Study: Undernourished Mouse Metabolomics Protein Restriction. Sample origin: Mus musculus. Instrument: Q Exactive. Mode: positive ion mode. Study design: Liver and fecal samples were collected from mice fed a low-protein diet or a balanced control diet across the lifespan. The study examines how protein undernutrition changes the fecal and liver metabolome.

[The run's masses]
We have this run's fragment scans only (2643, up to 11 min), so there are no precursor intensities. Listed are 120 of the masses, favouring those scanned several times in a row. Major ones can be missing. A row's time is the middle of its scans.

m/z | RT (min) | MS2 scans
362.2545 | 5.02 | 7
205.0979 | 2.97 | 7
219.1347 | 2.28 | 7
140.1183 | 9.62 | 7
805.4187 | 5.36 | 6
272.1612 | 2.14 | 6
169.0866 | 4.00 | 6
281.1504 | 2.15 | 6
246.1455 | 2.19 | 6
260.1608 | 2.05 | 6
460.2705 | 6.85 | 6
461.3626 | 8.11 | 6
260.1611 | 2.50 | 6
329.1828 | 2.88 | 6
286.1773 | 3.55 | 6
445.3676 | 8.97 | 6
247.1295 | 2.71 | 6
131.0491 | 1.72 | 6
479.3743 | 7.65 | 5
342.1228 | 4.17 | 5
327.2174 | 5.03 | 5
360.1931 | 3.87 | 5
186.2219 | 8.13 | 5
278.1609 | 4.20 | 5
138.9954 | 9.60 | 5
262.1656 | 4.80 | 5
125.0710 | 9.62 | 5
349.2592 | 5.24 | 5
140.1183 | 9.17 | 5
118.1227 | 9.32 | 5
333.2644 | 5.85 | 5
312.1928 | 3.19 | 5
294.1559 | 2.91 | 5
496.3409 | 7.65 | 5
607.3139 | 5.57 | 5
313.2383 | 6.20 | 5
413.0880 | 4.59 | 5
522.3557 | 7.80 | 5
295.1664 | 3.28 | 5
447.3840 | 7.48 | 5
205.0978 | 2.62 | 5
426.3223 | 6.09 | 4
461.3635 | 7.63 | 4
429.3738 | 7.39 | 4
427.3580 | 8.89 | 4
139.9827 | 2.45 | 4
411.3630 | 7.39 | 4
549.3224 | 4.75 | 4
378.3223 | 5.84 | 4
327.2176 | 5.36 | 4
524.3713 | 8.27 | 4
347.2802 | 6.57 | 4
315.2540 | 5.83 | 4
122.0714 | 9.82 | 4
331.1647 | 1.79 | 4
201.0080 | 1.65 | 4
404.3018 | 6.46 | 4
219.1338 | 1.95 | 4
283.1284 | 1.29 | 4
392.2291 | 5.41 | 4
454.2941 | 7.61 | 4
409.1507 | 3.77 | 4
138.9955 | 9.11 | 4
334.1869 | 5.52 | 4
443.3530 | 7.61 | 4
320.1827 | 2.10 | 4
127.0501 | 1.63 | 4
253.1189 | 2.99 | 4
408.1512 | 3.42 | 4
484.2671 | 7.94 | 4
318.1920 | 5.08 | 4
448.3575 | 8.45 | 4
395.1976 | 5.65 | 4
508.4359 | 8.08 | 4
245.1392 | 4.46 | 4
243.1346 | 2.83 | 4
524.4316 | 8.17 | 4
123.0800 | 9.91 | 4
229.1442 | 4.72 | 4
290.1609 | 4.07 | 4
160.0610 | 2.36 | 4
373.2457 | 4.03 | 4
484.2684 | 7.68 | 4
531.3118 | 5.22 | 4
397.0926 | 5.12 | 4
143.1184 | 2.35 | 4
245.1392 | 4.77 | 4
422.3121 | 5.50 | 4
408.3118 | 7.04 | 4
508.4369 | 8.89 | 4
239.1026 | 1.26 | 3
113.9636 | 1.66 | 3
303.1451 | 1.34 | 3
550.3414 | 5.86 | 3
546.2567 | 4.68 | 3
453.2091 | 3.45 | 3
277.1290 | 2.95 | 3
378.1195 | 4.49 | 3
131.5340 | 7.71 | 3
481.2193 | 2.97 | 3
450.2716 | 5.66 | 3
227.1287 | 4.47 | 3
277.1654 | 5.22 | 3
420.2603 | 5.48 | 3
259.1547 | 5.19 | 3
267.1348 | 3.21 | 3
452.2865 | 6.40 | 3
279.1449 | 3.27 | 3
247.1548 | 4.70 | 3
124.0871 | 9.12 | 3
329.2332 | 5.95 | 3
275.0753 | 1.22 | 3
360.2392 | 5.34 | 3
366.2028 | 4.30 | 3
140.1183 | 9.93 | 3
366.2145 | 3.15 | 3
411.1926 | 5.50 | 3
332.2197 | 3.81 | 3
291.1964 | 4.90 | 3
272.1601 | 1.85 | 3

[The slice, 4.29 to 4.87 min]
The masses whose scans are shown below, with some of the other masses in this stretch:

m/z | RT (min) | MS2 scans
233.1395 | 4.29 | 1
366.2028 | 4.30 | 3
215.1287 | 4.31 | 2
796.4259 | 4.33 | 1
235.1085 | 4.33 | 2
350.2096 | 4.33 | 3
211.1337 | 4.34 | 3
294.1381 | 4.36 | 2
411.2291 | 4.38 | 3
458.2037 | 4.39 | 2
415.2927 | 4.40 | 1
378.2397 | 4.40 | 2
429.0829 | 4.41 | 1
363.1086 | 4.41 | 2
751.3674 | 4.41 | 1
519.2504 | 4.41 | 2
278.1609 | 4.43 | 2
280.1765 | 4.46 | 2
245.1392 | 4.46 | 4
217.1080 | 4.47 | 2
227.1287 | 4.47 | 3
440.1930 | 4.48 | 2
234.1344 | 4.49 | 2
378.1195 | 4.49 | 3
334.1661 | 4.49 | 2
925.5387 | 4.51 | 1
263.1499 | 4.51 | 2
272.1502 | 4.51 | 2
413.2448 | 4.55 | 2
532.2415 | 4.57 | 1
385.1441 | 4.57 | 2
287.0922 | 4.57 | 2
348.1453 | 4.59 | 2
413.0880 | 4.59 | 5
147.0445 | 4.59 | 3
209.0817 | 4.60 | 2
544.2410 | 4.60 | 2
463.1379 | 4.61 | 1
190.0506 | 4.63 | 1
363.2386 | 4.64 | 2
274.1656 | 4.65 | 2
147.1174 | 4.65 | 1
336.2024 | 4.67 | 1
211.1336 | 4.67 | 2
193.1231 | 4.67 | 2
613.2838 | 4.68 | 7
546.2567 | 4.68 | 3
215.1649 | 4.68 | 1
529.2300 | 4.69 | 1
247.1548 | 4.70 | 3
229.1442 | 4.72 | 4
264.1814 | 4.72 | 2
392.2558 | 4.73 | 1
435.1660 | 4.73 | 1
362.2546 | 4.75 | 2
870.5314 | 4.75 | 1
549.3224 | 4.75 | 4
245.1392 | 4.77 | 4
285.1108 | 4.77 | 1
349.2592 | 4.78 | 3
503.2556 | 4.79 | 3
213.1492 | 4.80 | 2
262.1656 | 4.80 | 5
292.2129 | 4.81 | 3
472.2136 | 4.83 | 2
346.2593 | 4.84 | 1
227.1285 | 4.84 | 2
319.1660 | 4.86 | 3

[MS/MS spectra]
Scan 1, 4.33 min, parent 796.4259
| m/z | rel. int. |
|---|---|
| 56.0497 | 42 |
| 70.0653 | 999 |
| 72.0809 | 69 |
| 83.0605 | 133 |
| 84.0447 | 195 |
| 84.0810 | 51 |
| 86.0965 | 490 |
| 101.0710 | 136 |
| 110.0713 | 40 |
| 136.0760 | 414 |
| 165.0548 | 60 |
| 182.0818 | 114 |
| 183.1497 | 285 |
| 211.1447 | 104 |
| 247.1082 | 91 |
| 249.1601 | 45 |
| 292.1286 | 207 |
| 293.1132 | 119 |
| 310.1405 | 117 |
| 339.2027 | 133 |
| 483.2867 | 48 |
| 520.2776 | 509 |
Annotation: Ion formula probably C40H58N7O10+. Confidence 0.80.
Assigned peaks:
520.2776 C25H38N5O7+
293.1132 C14H17N2O5+
249.1601 C14H21N2O2+
247.1082 C13H15N2O3+
211.1447 C11H19N2O2+
183.1497 C10H19N2O+
182.0818 C9H12NO3+
165.0548 C9H9O3+
136.0760 C8H10NO+
110.0713 C5H8N3+
101.0710 C4H9N2O+
86.0965 C5H12N+
84.0810 C5H10N+
84.0447 C4H6NO+
83.0605 C4H7N2+
72.0809 C4H10N+
70.0653 C4H8N+
56.0497 C3H6N+

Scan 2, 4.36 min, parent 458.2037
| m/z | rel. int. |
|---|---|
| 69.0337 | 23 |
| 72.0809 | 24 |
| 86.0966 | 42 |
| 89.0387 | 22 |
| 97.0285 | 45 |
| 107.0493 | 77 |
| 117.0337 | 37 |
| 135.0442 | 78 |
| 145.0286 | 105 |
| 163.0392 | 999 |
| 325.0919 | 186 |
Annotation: [M+NH4]+ of C21H28O10: O=C(C=Cc1ccc(O)c(O)c1)OCC1OC(OC2CCCCC2O)C(O)C(O)C1O, or an isomer much like it. Confidence 0.91. Likely class: Cinnamic acids and derivatives.
Assigned peaks:
325.0919 C15H17O8+
163.0392 C9H7O3+
145.0286 C9H5O2+
135.0442 C8H7O2+
107.0493 C7H7O+
97.0285 C5H5O2+

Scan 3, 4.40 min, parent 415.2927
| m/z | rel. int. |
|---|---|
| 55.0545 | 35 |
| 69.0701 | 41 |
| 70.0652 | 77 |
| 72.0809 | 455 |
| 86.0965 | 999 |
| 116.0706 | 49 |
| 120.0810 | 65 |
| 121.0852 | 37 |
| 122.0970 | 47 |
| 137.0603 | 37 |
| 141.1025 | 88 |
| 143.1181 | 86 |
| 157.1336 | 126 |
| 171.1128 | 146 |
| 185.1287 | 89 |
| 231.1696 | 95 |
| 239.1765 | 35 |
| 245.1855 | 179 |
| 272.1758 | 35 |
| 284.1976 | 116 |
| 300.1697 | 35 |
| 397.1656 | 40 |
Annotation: Likely formula C20H38N4O5 ([M+H]+, ion C20H39N4O5+). Confidence 0.94. Likely class: Polypeptides.
Candidates for C20H38N4O5 [M+H]+, with the chance of each:
CCC(C)C(NC(=O)C(NC(=O)C(NC(=O)C(C)N)C(C)CC)C(C)C)C(=O)O (in silico) 7%
CCC(C)C(NC(=O)C(C)N)C(=O)NC(C(=O)NC(CC(C)C)C(=O)O)C(C)C (in silico) 3%
something else 90%
Assigned peaks:
284.1976 C14H26N3O3+
245.1855 C12H25N2O3+
185.1287 C9H17N2O2+
171.1128 C8H15N2O2+
157.1336 C8H17N2O+
143.1181 C7H15N2O+
141.1025 C7H13N2O+
122.0970 C8H12N+
120.0810 C8H10N+
116.0706 C5H10NO2+
86.0965 C5H12N+
72.0809 C4H10N+
70.0652 C4H8N+
69.0701 C5H9+

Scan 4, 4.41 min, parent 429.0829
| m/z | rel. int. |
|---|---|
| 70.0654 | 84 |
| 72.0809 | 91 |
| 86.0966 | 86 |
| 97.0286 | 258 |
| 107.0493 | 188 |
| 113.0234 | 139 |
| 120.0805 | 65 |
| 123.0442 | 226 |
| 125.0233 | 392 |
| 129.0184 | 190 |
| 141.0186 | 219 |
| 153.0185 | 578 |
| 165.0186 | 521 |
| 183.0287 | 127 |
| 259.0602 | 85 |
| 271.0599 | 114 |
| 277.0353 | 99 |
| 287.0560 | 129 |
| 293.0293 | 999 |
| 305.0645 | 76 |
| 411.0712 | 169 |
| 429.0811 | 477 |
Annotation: Composition C21H17O10+; not identified further. Confidence 0.97.
Assigned peaks:
429.0811 C21H17O10+ (precursor)
411.0712 C21H15O9+ (loss of H2O)
293.0293 C13H9O8+
287.0560 C15H11O6+
277.0353 C13H9O7+
271.0599 C15H11O5+
259.0602 C14H11O5+
183.0287 C8H7O5+
165.0186 C8H5O4+
153.0185 C7H5O4+
141.0186 C6H5O4+
129.0184 C5H5O4+
125.0233 C6H5O3+
123.0442 C7H7O2+
113.0234 C5H5O3+
107.0493 C7H7O+
97.0286 C5H5O2+

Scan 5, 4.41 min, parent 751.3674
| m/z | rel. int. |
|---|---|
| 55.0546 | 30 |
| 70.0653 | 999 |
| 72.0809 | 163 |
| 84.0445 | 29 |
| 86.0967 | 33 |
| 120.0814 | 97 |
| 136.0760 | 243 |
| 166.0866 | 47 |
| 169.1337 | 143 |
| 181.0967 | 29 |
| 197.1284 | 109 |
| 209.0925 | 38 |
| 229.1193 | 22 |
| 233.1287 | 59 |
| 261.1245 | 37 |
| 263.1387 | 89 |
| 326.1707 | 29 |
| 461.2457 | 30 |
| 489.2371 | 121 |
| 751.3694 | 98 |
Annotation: [M+H]+ of C38H50N6O10; a weak lead is CC(C)C(NC(=O)C1CCCN1C(=O)C(N)Cc1ccc(O)cc1)C(=O)NC(CCC(=O)O)C(=O)N1CCCC1C(=O)NC(Cc1ccccc1)C(=O)O or something close to it. Confidence 0.62. Likely class: Carboxylic acids and derivatives.
Assigned peaks:
751.3694 C38H51N6O10+ (precursor)
263.1387 C14H19N2O3+
233.1287 C13H17N2O2+
197.1284 C10H17N2O2+
169.1337 C9H17N2O+
166.0866 C9H12NO2+
136.0760 C8H10NO+
120.0814 C8H10N+
72.0809 C4H10N+
70.0653 C4H8N+

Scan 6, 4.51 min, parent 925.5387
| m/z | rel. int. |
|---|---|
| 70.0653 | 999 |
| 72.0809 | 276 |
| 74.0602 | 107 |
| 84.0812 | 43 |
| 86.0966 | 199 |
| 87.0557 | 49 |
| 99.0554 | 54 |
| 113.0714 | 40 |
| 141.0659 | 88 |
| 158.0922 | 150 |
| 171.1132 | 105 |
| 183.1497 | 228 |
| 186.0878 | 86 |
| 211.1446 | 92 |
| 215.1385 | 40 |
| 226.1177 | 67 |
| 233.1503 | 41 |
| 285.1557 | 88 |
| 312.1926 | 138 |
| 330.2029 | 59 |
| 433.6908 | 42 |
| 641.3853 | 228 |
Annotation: Fragments with one fitting formula: 171.1132 C8H15N2O2+, 158.0922 C6H12N3O2+, 141.0659 C6H9N2O2+, 99.0554 C4H7N2O+, 86.0966 C5H12N+, 74.0602 C3H8NO+, 72.0809 C4H10N+, 70.0653 C4H8N+. No formula scored well. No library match.

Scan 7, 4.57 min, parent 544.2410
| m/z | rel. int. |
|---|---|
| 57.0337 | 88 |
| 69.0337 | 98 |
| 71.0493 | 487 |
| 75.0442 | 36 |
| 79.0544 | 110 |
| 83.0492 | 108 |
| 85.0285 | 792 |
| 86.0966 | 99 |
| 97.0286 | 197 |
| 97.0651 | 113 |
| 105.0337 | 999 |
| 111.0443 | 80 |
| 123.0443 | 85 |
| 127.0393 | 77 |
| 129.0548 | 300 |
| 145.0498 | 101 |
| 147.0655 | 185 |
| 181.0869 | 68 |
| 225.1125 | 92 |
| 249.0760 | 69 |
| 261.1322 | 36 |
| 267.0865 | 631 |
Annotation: Likely formula C25H34O12 ([M+NH4]+, ion C25H38NO12+). Confidence 0.78.
Assigned peaks:
267.0865 C13H15O6+
249.0760 C13H13O5+
225.1125 C12H17O4+
181.0869 C10H13O3+
147.0655 C6H11O4+
145.0498 C6H9O4+
129.0548 C6H9O3+
127.0393 C6H7O3+
123.0443 C7H7O2+
111.0443 C6H7O2+
105.0337 C7H5O+
97.0651 C6H9O+
97.0286 C5H5O2+
85.0285 C4H5O2+
83.0492 C5H7O+
79.0544 C6H7+
71.0493 C4H7O+
69.0337 C4H5O+
57.0337 C3H5O+

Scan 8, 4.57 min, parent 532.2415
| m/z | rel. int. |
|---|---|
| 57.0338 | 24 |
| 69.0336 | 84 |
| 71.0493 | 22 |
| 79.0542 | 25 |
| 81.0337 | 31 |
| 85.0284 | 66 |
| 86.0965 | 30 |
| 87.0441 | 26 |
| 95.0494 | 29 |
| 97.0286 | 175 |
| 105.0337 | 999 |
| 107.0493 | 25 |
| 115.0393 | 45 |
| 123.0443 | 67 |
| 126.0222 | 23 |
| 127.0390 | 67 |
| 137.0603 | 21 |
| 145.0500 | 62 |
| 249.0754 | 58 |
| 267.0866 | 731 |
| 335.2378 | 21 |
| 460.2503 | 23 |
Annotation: Likely formula C24H34O12 ([M+NH4]+, ion C24H38NO12+). Confidence 0.82.
Assigned peaks:
267.0866 C13H15O6+
249.0754 C13H13O5+
145.0500 C6H9O4+
127.0390 C6H7O3+
123.0443 C7H7O2+
115.0393 C5H7O3+
105.0337 C7H5O+
97.0286 C5H5O2+
85.0284 C4H5O2+
69.0336 C4H5O+

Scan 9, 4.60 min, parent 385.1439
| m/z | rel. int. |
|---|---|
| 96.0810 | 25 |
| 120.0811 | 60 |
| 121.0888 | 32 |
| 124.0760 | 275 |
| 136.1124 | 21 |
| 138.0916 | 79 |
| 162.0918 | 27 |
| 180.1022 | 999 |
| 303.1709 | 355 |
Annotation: Tentative formulas, best first: C17H25N2O6S+, score 0.72. Top candidate: [M+H]+ of C17H24N2O6S. If C17H25N2O6S+: fragment formulas: 303.1709 C17H23N2O3+, 180.1022 C10H14NO2+, 138.0916 C8H12NO+, 124.0760 C7H10NO+, 120.0811 C8H10N+. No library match.

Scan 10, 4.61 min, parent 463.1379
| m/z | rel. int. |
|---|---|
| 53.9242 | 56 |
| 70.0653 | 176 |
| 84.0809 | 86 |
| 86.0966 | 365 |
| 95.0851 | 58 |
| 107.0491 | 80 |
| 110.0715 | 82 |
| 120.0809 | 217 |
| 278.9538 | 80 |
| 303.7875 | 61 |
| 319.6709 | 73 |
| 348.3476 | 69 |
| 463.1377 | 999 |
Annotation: Fragments with one fitting formula: 120.0809 C8H10N+, 110.0715 C5H8N3+, 95.0851 C7H11+, 86.0966 C5H12N+, 84.0809 C5H10N+, 70.0653 C4H8N+. Tentative formulas, best first: C22H19N6O6+, score 0.11. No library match.

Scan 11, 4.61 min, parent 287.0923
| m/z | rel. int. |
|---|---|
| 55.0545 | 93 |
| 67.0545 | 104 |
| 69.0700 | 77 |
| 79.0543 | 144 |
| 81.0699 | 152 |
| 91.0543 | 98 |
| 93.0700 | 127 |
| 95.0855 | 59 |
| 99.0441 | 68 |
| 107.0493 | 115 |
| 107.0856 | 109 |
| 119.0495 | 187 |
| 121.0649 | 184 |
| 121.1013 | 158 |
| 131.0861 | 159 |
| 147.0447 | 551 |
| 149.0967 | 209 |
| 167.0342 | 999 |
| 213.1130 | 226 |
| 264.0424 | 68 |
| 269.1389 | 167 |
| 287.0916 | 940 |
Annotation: [M+H]+ of C16H14O5, probably Sakuranetin, COc1cc(O)c2c(c1)OC(c1ccc(O)cc1)CC2=O. Confidence 0.80.
Candidates for C16H14O5 [M+H]+, with the chance of each:
Sakuranetin, COc1cc(O)c2c(c1)OC(c1ccc(O)cc1)CC2=O 80%
Poriol, Cc1c(O)cc2c(c1O)C(=O)CC(c1ccc(O)cc1)O2 6%
5,7,4'-trihydroxy-8-methylflavanone, Cc1c(O)cc(O)c2c1OC(c1ccc(O)cc1)CC2=O 3%
something else 11%
Assigned peaks:
287.0916 C16H15O5+ (precursor)
167.0342 C8H7O4+
147.0447 C9H7O2+
131.0861 C10H11+
121.0649 C8H9O+
119.0495 C8H7O+
107.0856 C8H11+
107.0493 C7H7O+
99.0441 C5H7O2+
93.0700 C7H9+
91.0543 C7H7+ benzyl/tropylium
81.0699 C6H9+
79.0543 C6H7+
69.0700 C5H9+
67.0545 C5H7+
55.0545 C4H7+

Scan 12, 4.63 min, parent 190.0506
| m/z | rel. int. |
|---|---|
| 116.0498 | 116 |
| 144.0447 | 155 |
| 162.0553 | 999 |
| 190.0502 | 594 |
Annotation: [M+H]+ of C10H7NO3, probably Kynurenic acid, O=C(O)c1cc(=O)c2ccccc2[nH]1. Confidence 0.79. Likely class: Quinolines and derivatives.
Candidates for C10H7NO3 [M+H]+, with the chance of each:
Kynurenic acid, O=C(O)c1cc(=O)c2ccccc2[nH]1 79%
8-hydroxy-2-quinolinecarboxylic acid, O=C(O)c1ccc2cccc(O)c2n1 5%
something else 16%
Assigned peaks:
190.0502 C10H8NO3+ (precursor)
162.0553 C9H8NO2+ (loss of CO)
144.0447 C9H6NO+ (loss of CH2O2)
116.0498 C8H6N+ (loss of C2H2O3)

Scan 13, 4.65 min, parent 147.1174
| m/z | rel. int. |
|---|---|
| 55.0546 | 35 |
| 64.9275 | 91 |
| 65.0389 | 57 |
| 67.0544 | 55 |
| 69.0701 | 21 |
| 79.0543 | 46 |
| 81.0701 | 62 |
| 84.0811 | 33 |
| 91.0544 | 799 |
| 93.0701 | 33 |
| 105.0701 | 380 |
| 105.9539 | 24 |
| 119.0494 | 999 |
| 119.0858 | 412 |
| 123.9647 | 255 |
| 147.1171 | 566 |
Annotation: Composition C11H15+; not identified further. May be an in-source fragment. Confidence 1.00.
Assigned peaks:
147.1171 C11H15+ (precursor)
119.0858 C9H11+ (loss of C2H4)
105.0701 C8H9+ (loss of C3H6)
91.0544 C7H7+ (loss of C4H8)
81.0701 C6H9+ (loss of C5H6)
79.0543 C6H7+ (loss of C5H8)
67.0544 C5H7+ (loss of C6H8)
65.0389 C5H5+ (loss of C6H10)

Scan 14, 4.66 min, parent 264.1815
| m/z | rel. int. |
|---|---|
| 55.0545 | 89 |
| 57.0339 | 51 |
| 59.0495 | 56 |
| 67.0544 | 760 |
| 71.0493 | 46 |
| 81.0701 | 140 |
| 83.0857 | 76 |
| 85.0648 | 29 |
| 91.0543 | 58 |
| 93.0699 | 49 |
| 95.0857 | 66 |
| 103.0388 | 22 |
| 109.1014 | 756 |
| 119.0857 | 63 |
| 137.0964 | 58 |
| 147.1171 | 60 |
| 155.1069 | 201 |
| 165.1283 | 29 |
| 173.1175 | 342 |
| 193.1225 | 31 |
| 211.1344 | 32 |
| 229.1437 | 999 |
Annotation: A weak lead: MG 9:1;O, C12H22O5, [M+NH4]+. Confidence 0.55.
Assigned peaks:
229.1437 C12H21O4+ (loss of H2O + NH3)
173.1175 C9H17O3+ (loss of C3H9NO2)
155.1069 C9H15O2+
147.1171 C11H15+
137.0964 C9H13O+
119.0857 C9H11+
109.1014 C8H13+
95.0857 C7H11+
93.0699 C7H9+
91.0543 C7H7+
83.0857 C6H11+
81.0701 C6H9+
71.0493 C4H7O+
67.0544 C5H7+
59.0495 C3H7O+
57.0339 C3H5O+
55.0545 C4H7+

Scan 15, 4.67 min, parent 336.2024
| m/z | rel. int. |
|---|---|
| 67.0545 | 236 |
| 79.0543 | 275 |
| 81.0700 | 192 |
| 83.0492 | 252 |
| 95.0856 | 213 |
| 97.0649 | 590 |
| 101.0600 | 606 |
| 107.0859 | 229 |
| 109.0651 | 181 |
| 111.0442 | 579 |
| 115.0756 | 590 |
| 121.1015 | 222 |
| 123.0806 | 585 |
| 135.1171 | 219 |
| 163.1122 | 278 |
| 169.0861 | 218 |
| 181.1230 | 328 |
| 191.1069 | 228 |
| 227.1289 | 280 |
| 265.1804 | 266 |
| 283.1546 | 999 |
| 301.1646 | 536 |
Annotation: Ion formula probably C15H30NO7+. Confidence 0.78.
Assigned peaks:
301.1646 C15H25O6+ (loss of H2O + NH3)
283.1546 C15H23O5+ (loss of 2 H2O + NH3)
227.1289 C12H19O4+
191.1069 C12H15O2+
181.1230 C11H17O2+
169.0861 C9H13O3+
163.1122 C11H15O+
135.1171 C10H15+
123.0806 C8H11O+
121.1015 C9H13+
115.0756 C6H11O2+
111.0442 C6H7O2+
109.0651 C7H9O+
107.0859 C8H11+
101.0600 C5H9O2+
97.0649 C6H9O+
95.0856 C7H11+
83.0492 C5H7O+
81.0700 C6H9+
79.0543 C6H7+
67.0545 C5H7+

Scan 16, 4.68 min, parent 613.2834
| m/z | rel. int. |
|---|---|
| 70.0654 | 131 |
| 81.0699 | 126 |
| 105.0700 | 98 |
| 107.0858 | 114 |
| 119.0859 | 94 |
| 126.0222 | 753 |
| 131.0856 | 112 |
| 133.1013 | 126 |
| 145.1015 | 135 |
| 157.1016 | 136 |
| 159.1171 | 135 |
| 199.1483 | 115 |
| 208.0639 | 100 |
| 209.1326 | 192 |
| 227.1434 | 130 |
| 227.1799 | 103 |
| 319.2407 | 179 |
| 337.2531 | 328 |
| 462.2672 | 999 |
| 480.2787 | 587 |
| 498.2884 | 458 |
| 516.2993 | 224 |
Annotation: [M+NH4]+ of C26H45NO10S2; a weak lead is 3-Sulfocholyltaurine, CC(CCC(=O)NCCS(=O)(=O)O)C1CCC2C3C(O)CC4CC(OS(=O)(=O)O)CCC4(C)C3CC(O)C12C or something close to it. Confidence 0.52. Likely class: Steroids and steroid derivatives.
Candidates for C26H45NO10S2 [M+NH4]+, with the chance of each:
3-Sulfocholyltaurine, CC(CCC(=O)NCCS(=O)(=O)O)C1CCC2C3C(O)CC4CC(OS(=O)(=O)O)CCC4(C)C3CC(O)C12C 26%
CC(CCC(=O)NCCS(=O)(=O)O)C1CCC2C3C(OS(=O)(=O)O)CC4CC(O)CCC4(C)C3CC(O)C12C 16%
something else 58%
Assigned peaks:
516.2993 C26H46NO7S+ (loss of H3NO3S)
319.2407 C16H35N2O2S+
227.1799 C17H23+
227.1434 C16H19O+
208.0639 C7H14NO4S+
199.1483 C15H19+
159.1171 C12H15+
157.1016 C12H13+
145.1015 C11H13+
133.1013 C10H13+
131.0856 C10H11+
126.0222 C2H8NO3S+
119.0859 C9H11+
107.0858 C8H11+
105.0700 C8H9+
81.0699 C6H9+
70.0654 C4H8N+

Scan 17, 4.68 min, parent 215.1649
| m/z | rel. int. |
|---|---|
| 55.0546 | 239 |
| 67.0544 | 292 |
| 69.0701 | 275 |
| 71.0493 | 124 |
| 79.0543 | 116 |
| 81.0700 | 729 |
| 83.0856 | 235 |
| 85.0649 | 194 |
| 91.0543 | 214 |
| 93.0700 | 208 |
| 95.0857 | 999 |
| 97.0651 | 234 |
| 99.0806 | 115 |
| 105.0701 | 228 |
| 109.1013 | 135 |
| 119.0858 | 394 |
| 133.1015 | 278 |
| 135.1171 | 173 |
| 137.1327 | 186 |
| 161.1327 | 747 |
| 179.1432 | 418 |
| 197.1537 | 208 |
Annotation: Likely formula C12H22O3 ([M+H]+, ion C12H23O3+). Confidence 0.86.
Assigned peaks:
197.1537 C12H21O2+ (loss of H2O)
179.1432 C12H19O+ (loss of 2 H2O)
161.1327 C12H17+ (loss of 3 H2O)
137.1327 C10H17+ (loss of C2H6O3)
135.1171 C10H15+
133.1015 C10H13+
119.0858 C9H11+
109.1013 C8H13+
105.0701 C8H9+
99.0806 C6H11O+
97.0651 C6H9O+
95.0857 C7H11+
93.0700 C7H9+
91.0543 C7H7+
85.0649 C5H9O+
83.0856 C6H11+
81.0700 C6H9+
79.0543 C6H7+
71.0493 C4H7O+
69.0701 C5H9+
67.0544 C5H7+
55.0546 C4H7+

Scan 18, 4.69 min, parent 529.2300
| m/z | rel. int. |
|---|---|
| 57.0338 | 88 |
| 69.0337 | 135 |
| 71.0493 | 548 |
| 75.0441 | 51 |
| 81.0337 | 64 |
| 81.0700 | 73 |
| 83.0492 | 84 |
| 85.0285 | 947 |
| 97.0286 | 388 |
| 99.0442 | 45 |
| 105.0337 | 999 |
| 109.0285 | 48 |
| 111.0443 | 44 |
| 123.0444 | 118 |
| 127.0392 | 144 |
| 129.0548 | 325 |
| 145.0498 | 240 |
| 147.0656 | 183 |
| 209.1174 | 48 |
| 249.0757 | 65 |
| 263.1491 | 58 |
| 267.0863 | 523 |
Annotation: Ion formula probably C25H37O12+. Confidence 0.51.
Assigned peaks:
267.0863 C13H15O6+
263.1491 C12H23O6+
249.0757 C13H13O5+
209.1174 C12H17O3+
147.0656 C6H11O4+
145.0498 C6H9O4+
129.0548 C6H9O3+
127.0392 C6H7O3+
123.0444 C7H7O2+
111.0443 C6H7O2+
109.0285 C6H5O2+
105.0337 C7H5O+
99.0442 C5H7O2+
97.0286 C5H5O2+
85.0285 C4H5O2+
83.0492 C5H7O+
81.0700 C6H9+
81.0337 C5H5O+
75.0441 C3H7O2+
71.0493 C4H7O+
69.0337 C4H5O+
57.0338 C3H5O+

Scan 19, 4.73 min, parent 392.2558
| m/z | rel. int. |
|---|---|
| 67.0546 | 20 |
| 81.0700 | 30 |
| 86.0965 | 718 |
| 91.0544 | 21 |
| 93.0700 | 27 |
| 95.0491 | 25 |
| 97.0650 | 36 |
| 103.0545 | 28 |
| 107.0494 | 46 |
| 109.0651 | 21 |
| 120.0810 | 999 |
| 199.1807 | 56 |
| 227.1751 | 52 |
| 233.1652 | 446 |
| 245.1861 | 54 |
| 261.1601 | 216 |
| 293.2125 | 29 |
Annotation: [M+H]+ of C21H33N3O4; a weak lead is Phe-Leu-Ile, CCC(C)C(NC(=O)C(CC(C)C)NC(=O)C(N)Cc1ccccc1)C(=O)O or something close to it. Confidence 0.52. Likely class: Polypeptides.
Assigned peaks:
261.1601 C15H21N2O2+
245.1861 C12H25N2O3+
233.1652 C14H21N2O+
227.1751 C12H23N2O2+
199.1807 C11H23N2O+
120.0810 C8H10N+
107.0494 C7H7O+
86.0965 C5H12N+

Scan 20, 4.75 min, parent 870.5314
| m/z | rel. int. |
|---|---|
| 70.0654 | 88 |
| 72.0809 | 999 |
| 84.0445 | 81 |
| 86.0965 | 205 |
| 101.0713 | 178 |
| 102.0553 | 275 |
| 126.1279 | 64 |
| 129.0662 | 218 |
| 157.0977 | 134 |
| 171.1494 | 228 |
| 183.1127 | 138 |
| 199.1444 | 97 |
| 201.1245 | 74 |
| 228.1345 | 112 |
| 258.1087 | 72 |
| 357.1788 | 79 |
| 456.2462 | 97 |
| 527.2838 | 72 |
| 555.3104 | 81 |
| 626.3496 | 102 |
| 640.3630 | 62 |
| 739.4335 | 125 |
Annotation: Fragments with one fitting formula: 157.0977 C7H13N2O2+, 129.0662 C5H9N2O2+, 126.1279 C8H16N+, 102.0553 C4H8NO2+, 101.0713 C4H9N2O+, 86.0965 C5H12N+, 84.0445 C4H6NO+, 72.0809 C4H10N+, 70.0654 C4H8N+. No formula scored well. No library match.

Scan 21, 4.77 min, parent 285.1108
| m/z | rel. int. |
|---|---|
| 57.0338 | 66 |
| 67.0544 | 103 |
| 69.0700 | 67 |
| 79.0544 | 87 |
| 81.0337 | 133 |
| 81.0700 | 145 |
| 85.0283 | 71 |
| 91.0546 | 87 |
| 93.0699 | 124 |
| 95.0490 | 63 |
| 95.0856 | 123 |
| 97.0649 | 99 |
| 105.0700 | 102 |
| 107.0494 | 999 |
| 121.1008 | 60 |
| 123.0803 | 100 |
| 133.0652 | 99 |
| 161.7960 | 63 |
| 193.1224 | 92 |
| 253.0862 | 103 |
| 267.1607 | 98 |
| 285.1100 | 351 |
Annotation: Comes out with scan 14, and the two masses fit one molecule, C12H22O5, as [M+NH4]+ there and [M+K]+ here. Without that clue: Fragments with one fitting formula: 121.1008 C9H13+, 107.0494 C7H7O+, 105.0700 C8H9+, 97.0649 C6H9O+, 95.0856 C7H11+, 93.0699 C7H9+, 91.0546 C7H7+, 85.0283 C4H5O2+, 81.0700 C6H9+, 81.0337 C5H5O+, 79.0544 C6H7+, 69.0700 C5H9+, 67.0544 C5H7+, 57.0338 C3H5O+. Tentative formulas, best first: C15H16F3O2+, score 0.09. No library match.

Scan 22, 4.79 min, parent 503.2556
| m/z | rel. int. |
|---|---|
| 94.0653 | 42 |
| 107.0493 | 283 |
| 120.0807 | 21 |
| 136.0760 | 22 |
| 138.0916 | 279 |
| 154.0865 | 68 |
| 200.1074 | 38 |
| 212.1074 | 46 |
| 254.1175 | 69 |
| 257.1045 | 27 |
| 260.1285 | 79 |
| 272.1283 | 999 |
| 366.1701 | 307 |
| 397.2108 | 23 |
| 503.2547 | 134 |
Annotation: Ion formula probably C30H35N2O5+. Confidence 0.64.
Assigned peaks:
503.2547 C30H35N2O5+ (precursor)
366.1701 C22H24NO4+
272.1283 C16H18NO3+
260.1285 C15H18NO3+
254.1175 C16H16NO2+
212.1074 C14H14NO+
154.0865 C8H12NO2+
138.0916 C8H12NO+
107.0493 C7H7O+
94.0653 C6H8N+

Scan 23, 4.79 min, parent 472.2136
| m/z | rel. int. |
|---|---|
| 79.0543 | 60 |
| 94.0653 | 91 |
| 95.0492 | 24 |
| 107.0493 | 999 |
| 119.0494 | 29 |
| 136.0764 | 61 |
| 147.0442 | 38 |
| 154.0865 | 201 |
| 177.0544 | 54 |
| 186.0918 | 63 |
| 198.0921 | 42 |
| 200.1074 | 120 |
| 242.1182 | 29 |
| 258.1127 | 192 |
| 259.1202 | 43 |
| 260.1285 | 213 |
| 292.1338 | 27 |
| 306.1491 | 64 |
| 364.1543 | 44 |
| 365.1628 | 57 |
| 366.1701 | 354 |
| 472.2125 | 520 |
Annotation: Tentative formulas, best first: C29H30NO5+, score 0.74. Top candidate: [M+H]+ of C29H29NO5. If C29H30NO5+: fragments: 366.1701 C22H24NO4+, 364.1543 C22H22NO4+, 306.1491 C20H20NO2+, 260.1285 C15H18NO3+, 258.1127 C15H16NO3+, 200.1074 C13H14NO+, 198.0921 C13H12NO+, 186.0918 C12H12NO+, 177.0544 C10H9O3+, 154.0865 C8H12NO2+, 136.0764 C8H10NO+, 107.0493 C7H7O+, 94.0653 C6H8N+, 79.0543 C6H7+. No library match.

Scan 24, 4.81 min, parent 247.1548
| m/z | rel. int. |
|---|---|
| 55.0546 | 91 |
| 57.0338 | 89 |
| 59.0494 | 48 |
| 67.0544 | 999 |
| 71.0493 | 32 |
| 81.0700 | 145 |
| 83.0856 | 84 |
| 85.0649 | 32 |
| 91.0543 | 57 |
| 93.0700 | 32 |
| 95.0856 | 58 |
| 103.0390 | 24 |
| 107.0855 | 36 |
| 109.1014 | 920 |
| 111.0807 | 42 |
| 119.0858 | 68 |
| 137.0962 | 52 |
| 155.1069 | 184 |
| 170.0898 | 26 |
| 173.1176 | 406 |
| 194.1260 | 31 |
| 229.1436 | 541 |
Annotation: Appears at about the same time as scan 14, and the two masses fit one molecule, C12H22O5, as [M+NH4]+ there and [M+H]+ here. A weak lead: MG 9:1;O, C12H22O5, [M+H]+. Confidence 0.61.
Assigned peaks:
229.1436 C12H21O4+ (loss of H2O)
173.1176 C9H17O3+ (loss of C3H6O2)
155.1069 C9H15O2+ (loss of C3H8O3)
137.0962 C9H13O+
119.0858 C9H11+
111.0807 C7H11O+
109.1014 C8H13+
95.0856 C7H11+
91.0543 C7H7+
83.0856 C6H11+
81.0700 C6H9+
67.0544 C5H7+
59.0494 C3H7O+
57.0338 C3H5O+
55.0546 C4H7+

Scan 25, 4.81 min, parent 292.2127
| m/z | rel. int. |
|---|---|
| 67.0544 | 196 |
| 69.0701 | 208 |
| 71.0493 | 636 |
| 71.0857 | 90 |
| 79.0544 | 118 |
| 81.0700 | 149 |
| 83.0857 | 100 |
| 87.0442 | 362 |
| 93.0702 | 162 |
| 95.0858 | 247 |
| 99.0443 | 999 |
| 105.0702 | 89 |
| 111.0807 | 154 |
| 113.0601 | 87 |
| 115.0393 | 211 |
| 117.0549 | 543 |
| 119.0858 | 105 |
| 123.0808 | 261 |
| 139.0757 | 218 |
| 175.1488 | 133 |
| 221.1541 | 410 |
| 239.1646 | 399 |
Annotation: A weak lead: FA 14:1;O3, C14H26O5, [M+NH4]+. Confidence 0.72.
Assigned peaks:
239.1646 C14H23O3+ (loss of 2 H2O + NH3)
221.1541 C14H21O2+
175.1488 C13H19+
139.0757 C8H11O2+
123.0808 C8H11O+
119.0858 C9H11+
117.0549 C5H9O3+
115.0393 C5H7O3+
113.0601 C6H9O2+
111.0807 C7H11O+
105.0702 C8H9+
99.0443 C5H7O2+
95.0858 C7H11+
93.0702 C7H9+
87.0442 C4H7O2+
83.0857 C6H11+
81.0700 C6H9+
79.0544 C6H7+
71.0857 C5H11+
71.0493 C4H7O+
69.0701 C5H9+
67.0544 C5H7+

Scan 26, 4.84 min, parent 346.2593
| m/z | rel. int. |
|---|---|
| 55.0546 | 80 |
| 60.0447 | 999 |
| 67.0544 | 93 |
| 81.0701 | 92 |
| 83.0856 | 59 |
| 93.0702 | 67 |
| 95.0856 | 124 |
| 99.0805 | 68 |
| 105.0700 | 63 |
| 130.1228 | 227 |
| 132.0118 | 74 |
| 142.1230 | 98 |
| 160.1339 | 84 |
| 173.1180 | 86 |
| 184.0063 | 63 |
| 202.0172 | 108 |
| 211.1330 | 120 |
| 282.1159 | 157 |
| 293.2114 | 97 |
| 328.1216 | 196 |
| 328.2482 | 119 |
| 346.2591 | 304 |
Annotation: Composition C18H36NO5+; not identified further. This scan alone may not settle the call. Confidence 0.94.
Assigned peaks:
346.2591 C18H36NO5+ (precursor)
328.2482 C18H34NO4+ (loss of H2O)
293.2114 C18H29O3+ (loss of 2 H2O + NH3)
173.1180 C9H17O3+
160.1339 C8H18NO2+
105.0700 C8H9+
99.0805 C6H11O+
95.0856 C7H11+
93.0702 C7H9+
83.0856 C6H11+
81.0701 C6H9+
67.0544 C5H7+
55.0546 C4H7+

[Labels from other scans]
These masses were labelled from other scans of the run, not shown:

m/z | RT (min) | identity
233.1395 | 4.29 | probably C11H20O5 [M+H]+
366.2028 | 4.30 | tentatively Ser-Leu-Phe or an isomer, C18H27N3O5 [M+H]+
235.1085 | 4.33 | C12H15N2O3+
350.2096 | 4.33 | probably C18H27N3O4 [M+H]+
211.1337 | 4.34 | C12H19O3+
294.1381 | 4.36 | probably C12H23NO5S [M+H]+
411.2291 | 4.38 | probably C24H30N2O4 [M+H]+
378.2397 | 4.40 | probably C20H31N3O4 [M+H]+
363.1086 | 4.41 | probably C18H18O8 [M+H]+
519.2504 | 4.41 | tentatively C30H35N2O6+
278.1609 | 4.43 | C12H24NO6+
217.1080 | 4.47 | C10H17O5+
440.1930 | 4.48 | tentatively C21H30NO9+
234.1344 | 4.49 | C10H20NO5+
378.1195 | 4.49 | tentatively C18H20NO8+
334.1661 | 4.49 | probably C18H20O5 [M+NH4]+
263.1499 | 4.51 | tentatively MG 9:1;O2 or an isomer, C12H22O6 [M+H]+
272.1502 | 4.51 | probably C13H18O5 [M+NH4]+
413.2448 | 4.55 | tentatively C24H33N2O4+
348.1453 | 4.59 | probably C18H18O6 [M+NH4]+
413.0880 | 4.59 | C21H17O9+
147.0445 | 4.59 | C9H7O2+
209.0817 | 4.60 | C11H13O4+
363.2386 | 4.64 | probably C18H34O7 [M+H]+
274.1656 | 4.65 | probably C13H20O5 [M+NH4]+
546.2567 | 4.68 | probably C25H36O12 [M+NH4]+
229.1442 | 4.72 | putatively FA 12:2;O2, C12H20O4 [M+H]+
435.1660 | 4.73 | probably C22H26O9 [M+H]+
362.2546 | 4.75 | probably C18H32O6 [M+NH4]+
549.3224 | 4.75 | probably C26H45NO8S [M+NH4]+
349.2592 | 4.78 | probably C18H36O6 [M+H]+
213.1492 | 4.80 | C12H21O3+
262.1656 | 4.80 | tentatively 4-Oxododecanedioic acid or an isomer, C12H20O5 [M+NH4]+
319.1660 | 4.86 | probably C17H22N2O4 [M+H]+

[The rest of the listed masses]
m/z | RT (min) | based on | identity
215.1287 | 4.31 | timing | probably [M+H-H2O]+ of the molecule that gives 233.1395 (C11H20O5)
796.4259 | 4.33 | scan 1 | tentatively C40H58N7O10+
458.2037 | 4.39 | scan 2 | O=C(C=Cc1ccc(O)c(O)c1)OCC1OC(OC2CCCCC2O)C(O)C(O)C1O or an isomer, C21H28O10 [M+NH4]+
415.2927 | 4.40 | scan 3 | probably C20H38N4O5 [M+H]+
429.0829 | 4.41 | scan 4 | C21H17O10+
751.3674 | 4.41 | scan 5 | tentatively CC(C)C(NC(=O)C1CCCN1C(=O)C(N)Cc1ccc(O)cc1)C(=O)NC(CCC(=O)O)C(=O)N1CCCC1C(=O)NC(Cc1ccccc1)C(=O)O or an isomer, C38H50N6O10 [M+H]+
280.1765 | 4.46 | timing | probably [M+NH4]+ of the molecule that gives 263.1499 (tentatively MG 9:1;O2 or an isomer)
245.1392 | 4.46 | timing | probably [M+H-H2O]+ of the molecule that gives 263.1499 (tentatively MG 9:1;O2 or an isomer)
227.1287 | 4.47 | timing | probably [M+H-2H2O]+ of the molecule that gives 263.1499 (tentatively MG 9:1;O2 or an isomer)
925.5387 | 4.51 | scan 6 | unknown
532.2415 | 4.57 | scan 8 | probably C24H34O12 [M+NH4]+
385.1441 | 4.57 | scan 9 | unknown
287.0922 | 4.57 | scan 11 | likely Sakuranetin, C16H14O5 [M+H]+
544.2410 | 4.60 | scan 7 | probably C25H34O12 [M+NH4]+
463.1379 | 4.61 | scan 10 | unknown
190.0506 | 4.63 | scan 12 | likely Kynurenic acid, C10H7NO3 [M+H]+
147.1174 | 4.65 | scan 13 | C11H15+
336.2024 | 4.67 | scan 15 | tentatively C15H30NO7+
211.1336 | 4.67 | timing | probably [M+H-H2O]+ of the molecule that gives 229.1442 (putatively FA 12:2;O2)
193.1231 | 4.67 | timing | probably [M+H-2H2O]+ of the molecule that gives 229.1442 (putatively FA 12:2;O2)
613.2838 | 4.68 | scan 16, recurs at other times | tentatively 3-Sulfocholyltaurine or an isomer, C26H45NO10S2 [M+NH4]+ (perhaps background, or a peak's tail)
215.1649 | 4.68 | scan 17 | probably C12H22O3 [M+H]+
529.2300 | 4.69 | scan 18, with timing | probably [M+H]+ of the molecule that gives 546.2567 (C25H36O12)
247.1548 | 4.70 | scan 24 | tentatively MG 9:1;O, C12H22O5 [M+H]+
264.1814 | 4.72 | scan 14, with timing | probably [M+NH4]+ of the molecule that gives 247.1548 (tentatively MG 9:1;O)
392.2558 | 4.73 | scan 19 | tentatively Phe-Leu-Ile or an isomer, C21H33N3O4 [M+H]+
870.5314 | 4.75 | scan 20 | unknown
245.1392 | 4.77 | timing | probably [M+H]+ of the molecule that gives 262.1656 (tentatively 4-Oxododecanedioic acid or an isomer)
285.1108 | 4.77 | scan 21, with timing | probably [M+K]+ of the molecule that gives 247.1548 (tentatively MG 9:1;O)
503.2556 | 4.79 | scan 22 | tentatively C30H35N2O5+
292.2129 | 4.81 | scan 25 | tentatively FA 14:1;O3, C14H26O5 [M+NH4]+
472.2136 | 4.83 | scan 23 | unknown
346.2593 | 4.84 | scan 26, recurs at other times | probably C18H36NO5+ (perhaps background, or a peak's tail)
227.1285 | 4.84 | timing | probably [M+H-H2O]+ of the molecule that gives 262.1656 (tentatively 4-Oxododecanedioic acid or an isomer)

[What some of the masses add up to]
- At 4.29 min, 2 masses probably come from one molecule, C11H20O5: 233.1395 [M+H]+ and 215.1287 [M+H-H2O]+.
- At 4.51 min, 4 masses probably come from one molecule, tentatively MG 9:1;O2 or an isomer (C12H22O6): 263.1499 [M+H]+, 280.1765 [M+NH4]+, 245.1392 [M+H-H2O]+ and 227.1287 [M+H-2H2O]+.
- At 4.68 min, 2 masses probably come from one molecule, C25H36O12: 546.2567 [M+NH4]+ and 529.2300 [M+H]+.
- At 4.70 min, 3 masses probably come from one molecule, tentatively MG 9:1;O (C12H22O5): 247.1548 [M+H]+, 264.1814 [M+NH4]+ and 285.1108 [M+K]+.
- At 4.72 min, 3 masses probably come from one molecule, putatively FA 12:2;O2 (C12H20O4): 229.1442 [M+H]+, 211.1336 [M+H-H2O]+ and 193.1231 [M+H-2H2O]+.
- At 4.80 min, 3 masses probably come from one molecule, tentatively 4-Oxododecanedioic acid or an isomer (C12H20O5): 262.1656 [M+NH4]+, 245.1392 [M+H]+ and 227.1285 [M+H-H2O]+.